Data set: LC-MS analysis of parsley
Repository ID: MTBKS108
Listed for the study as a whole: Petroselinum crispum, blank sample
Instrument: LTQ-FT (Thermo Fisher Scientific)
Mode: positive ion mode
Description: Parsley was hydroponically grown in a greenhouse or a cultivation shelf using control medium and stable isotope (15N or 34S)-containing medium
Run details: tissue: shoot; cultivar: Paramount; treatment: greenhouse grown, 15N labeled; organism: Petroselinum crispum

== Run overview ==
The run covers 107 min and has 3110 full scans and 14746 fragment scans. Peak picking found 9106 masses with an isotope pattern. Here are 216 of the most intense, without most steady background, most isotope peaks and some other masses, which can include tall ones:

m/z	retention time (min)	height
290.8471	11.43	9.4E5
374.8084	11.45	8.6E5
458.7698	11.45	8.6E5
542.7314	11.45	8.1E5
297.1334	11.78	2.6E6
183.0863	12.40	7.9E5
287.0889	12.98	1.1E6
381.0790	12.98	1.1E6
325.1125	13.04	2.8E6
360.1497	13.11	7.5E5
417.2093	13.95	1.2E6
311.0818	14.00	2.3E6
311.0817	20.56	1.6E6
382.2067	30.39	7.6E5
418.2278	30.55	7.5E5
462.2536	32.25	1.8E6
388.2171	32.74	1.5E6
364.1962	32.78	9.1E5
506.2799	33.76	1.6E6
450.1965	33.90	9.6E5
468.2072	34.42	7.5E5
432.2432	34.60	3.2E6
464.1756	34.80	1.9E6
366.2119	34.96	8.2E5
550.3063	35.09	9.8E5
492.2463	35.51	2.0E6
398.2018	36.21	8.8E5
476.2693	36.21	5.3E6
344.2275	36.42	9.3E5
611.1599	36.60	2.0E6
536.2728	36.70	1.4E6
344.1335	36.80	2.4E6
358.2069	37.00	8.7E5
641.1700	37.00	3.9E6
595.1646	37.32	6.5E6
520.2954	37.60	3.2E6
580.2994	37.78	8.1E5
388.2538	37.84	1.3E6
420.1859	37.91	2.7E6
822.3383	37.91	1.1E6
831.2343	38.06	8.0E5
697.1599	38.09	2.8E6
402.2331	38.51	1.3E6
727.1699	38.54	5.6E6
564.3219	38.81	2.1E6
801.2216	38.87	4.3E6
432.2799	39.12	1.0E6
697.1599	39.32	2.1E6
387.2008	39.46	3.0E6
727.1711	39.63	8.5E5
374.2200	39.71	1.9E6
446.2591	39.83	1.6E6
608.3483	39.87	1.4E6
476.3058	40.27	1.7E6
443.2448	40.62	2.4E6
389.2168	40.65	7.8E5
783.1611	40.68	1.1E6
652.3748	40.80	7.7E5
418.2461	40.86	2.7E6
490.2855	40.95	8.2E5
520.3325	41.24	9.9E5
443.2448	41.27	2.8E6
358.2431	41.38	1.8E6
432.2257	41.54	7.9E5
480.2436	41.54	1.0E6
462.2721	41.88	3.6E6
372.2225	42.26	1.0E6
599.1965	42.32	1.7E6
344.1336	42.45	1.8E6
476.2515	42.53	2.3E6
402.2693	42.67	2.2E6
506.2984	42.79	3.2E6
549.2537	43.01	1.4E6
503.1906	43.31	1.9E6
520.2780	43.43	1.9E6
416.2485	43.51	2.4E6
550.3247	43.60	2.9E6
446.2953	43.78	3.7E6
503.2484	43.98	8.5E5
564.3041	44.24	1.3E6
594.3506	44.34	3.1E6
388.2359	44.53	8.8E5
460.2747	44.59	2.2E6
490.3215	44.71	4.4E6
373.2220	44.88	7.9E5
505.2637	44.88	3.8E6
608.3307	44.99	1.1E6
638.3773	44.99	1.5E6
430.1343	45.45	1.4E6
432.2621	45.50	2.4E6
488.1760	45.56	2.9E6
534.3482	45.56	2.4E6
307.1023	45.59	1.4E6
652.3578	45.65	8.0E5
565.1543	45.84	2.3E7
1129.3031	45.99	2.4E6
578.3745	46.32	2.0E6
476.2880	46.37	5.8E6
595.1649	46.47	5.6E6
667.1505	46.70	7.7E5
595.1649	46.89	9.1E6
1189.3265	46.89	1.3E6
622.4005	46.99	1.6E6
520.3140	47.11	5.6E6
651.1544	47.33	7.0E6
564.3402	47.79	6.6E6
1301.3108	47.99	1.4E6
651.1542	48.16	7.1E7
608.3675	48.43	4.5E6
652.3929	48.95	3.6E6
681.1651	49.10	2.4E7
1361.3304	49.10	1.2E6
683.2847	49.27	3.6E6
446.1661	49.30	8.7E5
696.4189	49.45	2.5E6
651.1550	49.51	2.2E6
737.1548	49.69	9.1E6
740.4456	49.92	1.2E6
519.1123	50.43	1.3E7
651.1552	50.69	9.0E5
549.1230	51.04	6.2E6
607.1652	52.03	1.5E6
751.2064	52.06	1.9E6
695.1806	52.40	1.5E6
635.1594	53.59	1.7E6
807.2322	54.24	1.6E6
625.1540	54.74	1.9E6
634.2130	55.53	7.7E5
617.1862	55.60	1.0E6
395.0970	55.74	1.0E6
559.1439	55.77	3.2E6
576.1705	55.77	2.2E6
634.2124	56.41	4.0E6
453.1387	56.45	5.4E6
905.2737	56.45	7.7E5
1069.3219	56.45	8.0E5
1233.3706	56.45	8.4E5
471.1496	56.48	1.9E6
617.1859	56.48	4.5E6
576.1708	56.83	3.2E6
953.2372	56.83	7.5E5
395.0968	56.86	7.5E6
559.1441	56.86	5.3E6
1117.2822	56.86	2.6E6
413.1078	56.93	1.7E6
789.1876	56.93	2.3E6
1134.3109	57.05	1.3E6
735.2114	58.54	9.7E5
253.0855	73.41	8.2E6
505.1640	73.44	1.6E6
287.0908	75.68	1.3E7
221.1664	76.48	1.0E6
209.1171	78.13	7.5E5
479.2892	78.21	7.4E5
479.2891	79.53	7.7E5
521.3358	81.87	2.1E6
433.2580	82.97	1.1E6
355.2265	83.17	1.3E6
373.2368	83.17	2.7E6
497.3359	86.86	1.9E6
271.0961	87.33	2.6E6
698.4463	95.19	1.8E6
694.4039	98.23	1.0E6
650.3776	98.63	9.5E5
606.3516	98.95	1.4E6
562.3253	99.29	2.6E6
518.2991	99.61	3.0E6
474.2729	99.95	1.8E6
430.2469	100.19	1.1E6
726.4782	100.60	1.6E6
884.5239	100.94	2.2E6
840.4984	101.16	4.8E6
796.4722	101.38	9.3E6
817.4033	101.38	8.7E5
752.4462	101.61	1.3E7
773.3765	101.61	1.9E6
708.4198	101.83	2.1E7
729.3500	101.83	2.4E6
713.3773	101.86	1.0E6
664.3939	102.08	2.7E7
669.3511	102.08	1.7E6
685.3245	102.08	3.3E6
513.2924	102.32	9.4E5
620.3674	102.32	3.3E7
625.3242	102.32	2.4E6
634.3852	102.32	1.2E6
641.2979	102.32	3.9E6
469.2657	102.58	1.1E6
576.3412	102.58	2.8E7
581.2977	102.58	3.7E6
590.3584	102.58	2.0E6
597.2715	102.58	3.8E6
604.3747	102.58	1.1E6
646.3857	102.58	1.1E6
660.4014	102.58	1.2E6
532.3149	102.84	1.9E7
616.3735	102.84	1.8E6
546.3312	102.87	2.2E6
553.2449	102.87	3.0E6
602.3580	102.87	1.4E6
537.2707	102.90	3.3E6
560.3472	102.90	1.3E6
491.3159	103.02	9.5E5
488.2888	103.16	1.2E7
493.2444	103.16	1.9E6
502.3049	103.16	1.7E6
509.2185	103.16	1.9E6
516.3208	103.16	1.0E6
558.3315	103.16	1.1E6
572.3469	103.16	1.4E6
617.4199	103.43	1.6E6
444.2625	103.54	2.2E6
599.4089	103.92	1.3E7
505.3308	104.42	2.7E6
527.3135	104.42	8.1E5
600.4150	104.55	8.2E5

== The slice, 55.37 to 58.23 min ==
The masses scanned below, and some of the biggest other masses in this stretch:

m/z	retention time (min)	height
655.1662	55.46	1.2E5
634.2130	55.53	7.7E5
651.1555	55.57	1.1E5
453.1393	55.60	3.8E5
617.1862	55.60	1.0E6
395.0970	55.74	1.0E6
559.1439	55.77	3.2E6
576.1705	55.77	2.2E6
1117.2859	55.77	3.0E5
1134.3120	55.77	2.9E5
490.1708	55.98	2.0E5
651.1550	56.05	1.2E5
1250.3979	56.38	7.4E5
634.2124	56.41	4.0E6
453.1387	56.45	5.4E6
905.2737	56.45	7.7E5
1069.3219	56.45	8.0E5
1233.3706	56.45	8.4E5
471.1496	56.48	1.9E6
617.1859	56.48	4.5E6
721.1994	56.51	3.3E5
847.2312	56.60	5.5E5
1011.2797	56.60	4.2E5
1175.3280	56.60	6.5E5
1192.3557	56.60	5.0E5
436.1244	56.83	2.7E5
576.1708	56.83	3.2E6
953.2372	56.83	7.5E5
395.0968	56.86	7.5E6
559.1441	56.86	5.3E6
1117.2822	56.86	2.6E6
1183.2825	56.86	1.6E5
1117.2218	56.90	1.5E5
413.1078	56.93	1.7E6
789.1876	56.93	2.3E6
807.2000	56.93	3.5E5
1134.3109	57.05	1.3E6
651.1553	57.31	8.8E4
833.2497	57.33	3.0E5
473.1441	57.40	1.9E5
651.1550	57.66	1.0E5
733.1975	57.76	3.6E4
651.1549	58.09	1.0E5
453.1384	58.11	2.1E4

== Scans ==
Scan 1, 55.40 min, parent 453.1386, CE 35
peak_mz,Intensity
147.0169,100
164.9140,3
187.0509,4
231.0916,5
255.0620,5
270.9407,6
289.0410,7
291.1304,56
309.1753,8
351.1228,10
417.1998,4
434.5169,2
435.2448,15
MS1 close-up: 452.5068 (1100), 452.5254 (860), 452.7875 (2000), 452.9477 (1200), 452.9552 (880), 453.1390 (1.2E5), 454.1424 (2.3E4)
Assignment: Ranked ion formulas (unconfirmed): C23H24F2KN2O3+ 0.30.

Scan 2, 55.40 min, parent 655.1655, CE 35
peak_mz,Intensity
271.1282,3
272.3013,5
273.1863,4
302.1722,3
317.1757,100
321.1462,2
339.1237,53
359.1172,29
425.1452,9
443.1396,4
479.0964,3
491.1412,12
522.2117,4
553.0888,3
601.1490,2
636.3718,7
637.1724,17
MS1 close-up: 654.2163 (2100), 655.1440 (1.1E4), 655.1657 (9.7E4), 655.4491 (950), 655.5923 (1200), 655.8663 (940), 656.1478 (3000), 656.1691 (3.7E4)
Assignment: Fragment formulas: 425.1452 C20H25O10+, 339.1237 C20H19O5+. Ion formula probably C32H31O15+.

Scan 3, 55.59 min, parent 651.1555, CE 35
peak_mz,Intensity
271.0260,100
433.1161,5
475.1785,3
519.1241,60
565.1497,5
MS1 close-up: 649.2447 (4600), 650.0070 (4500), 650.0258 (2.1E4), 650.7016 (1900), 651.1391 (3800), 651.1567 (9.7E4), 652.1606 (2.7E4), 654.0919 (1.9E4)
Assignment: Ranked ion formulas (unconfirmed): C21H37N2O17P2+ 0.43.

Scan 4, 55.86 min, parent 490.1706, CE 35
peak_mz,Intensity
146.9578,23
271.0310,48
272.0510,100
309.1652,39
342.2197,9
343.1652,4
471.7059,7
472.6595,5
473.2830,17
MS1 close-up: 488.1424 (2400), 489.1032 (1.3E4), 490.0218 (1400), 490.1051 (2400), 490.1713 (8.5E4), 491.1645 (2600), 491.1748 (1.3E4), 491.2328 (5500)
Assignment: Ranked ion formulas (unconfirmed): C20H34N3O5P2S+ 0.19.

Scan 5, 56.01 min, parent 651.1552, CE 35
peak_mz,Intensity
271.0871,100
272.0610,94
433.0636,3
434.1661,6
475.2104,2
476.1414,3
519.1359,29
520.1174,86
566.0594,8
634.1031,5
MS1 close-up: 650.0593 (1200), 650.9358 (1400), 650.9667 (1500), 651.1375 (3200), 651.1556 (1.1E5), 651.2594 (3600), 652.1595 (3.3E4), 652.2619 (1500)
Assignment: Composition C29H31O17+; not identified further. A better scan would help confirm this.

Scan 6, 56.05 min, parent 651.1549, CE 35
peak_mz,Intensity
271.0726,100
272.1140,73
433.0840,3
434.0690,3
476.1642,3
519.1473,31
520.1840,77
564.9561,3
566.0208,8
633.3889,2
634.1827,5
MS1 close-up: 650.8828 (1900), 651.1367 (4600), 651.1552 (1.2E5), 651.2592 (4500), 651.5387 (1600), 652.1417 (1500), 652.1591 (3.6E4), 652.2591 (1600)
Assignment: Composition C29H31O17+; not identified further. A better scan would help confirm this. Much of the strong signal is not assigned to this ion.

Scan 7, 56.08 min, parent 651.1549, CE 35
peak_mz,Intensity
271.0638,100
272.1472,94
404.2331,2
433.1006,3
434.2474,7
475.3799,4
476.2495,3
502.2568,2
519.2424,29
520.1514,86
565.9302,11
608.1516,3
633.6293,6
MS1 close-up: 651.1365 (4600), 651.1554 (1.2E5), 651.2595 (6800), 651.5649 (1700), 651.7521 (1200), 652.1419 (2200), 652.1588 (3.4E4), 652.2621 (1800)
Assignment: Composition C29H31O17+; not identified further. A better scan would help confirm this. Much of the strong signal is not assigned to this ion.

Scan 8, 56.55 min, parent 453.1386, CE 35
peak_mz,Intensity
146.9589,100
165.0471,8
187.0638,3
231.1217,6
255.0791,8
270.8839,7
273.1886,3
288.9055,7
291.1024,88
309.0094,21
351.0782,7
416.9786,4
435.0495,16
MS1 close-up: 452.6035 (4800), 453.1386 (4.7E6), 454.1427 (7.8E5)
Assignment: Ranked ion formulas (unconfirmed): C15H26N4O10P+ 0.29.

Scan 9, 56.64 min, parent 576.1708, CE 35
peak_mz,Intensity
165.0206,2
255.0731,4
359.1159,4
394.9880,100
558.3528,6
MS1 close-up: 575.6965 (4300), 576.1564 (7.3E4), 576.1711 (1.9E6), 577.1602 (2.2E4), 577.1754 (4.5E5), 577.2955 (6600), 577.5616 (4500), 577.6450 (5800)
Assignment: Ranked ion formulas (unconfirmed): C27H30NO13+ 0.89. If right, neutral C27H26O13, [M+NH4]+.

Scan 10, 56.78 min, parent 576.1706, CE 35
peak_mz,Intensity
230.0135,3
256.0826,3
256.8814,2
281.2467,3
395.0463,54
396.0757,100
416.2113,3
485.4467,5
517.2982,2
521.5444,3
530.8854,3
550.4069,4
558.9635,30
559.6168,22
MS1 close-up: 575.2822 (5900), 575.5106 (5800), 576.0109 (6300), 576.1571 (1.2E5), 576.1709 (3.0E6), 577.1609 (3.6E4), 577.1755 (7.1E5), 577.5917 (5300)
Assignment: Ranked ion formulas (unconfirmed): C19H34N3O15S+ 0.30.

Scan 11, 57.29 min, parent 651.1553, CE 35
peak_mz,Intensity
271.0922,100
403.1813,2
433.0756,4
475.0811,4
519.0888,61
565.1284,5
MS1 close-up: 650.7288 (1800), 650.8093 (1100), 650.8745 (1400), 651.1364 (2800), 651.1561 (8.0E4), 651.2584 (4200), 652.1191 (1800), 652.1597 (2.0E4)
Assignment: Composition C29H31O17+; not identified further. A better scan would help confirm this. Much of the strong signal is not assigned to this ion.

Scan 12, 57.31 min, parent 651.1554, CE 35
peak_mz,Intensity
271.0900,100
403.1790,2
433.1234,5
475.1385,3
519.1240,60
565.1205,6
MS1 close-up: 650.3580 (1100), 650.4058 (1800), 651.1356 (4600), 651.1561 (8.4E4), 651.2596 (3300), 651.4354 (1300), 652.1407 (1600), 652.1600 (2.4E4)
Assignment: Composition C29H31O17+; not identified further. A better scan would help confirm this. Much of the strong signal is not assigned to this ion.

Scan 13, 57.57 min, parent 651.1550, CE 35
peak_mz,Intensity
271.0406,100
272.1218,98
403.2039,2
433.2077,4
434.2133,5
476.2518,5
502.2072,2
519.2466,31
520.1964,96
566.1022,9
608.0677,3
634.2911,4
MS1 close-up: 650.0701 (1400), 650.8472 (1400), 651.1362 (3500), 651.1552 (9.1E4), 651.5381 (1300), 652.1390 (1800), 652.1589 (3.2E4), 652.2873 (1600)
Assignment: Composition C29H31O17+; not identified further. A better scan would help confirm this.

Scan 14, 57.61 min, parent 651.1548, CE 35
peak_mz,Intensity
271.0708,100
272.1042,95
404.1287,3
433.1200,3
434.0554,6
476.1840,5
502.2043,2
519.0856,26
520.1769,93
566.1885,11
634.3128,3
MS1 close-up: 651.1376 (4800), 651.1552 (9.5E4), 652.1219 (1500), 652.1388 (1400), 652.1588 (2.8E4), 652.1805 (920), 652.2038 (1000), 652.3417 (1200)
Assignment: Composition C29H31O17+; not identified further. A better scan would help confirm this. Much of the strong signal is not assigned to this ion.

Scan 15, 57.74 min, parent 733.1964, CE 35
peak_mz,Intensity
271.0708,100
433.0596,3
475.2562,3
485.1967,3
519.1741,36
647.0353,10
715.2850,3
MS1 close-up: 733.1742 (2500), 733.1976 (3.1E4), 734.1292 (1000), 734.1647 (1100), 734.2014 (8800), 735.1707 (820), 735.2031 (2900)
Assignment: Ranked ion formulas (unconfirmed): C28H38N4O17P+ 0.18.

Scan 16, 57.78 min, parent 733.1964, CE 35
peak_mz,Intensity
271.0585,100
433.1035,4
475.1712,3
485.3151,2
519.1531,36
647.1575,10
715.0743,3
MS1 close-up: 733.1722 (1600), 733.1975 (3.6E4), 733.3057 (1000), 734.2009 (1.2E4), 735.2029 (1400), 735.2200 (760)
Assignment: Ranked ion formulas (unconfirmed): C33H34N4NaO14+ 0.15.

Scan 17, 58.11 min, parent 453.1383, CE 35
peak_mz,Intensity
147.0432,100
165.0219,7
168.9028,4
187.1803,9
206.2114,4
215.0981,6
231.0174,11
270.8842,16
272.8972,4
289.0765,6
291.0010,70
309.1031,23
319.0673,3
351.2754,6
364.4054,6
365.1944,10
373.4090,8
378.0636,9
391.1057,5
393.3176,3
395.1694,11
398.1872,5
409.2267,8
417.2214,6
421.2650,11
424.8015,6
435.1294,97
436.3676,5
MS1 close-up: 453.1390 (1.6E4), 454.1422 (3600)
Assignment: Assigned product ions: 435.1294 C21H23O10+, 147.0432 C9H7O2+. Ion formula probably C21H25O11+.

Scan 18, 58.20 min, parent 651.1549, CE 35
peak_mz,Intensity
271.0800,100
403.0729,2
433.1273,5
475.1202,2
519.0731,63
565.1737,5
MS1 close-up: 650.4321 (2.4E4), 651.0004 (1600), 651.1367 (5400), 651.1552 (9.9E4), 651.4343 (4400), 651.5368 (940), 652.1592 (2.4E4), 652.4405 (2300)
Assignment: Ranked ion formulas (unconfirmed): C23H32N4O16P+ 0.09.

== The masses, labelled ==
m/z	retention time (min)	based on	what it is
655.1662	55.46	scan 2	tentatively C32H31O15+
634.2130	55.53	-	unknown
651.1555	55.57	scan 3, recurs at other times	unknown (perhaps background, or a peak's tail)
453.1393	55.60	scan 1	unknown
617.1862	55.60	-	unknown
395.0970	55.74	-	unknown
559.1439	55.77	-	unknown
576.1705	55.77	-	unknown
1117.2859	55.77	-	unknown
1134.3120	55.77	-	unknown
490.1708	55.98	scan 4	unknown
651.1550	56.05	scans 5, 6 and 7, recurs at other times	probably C29H31O17+ (perhaps background, or a peak's tail)
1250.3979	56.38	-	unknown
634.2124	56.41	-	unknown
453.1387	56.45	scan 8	unknown
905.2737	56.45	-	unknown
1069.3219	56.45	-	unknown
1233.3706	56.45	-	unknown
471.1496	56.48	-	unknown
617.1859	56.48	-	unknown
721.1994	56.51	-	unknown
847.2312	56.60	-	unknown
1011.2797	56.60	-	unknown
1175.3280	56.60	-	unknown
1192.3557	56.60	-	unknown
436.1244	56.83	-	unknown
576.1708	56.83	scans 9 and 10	unknown
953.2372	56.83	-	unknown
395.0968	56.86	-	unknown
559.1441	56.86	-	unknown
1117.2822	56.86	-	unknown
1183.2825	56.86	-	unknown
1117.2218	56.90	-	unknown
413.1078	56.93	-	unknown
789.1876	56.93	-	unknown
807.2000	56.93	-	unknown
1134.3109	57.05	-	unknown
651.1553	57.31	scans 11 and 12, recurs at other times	probably C29H31O17+ (the spectrum may be mixed) (perhaps background, or a peak's tail)
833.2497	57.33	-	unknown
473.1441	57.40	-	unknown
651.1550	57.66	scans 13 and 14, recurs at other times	probably C29H31O17+ (perhaps background, or a peak's tail)
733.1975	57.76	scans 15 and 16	unknown
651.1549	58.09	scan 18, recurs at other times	unknown (perhaps background, or a peak's tail)
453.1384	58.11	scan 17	tentatively C21H25O11+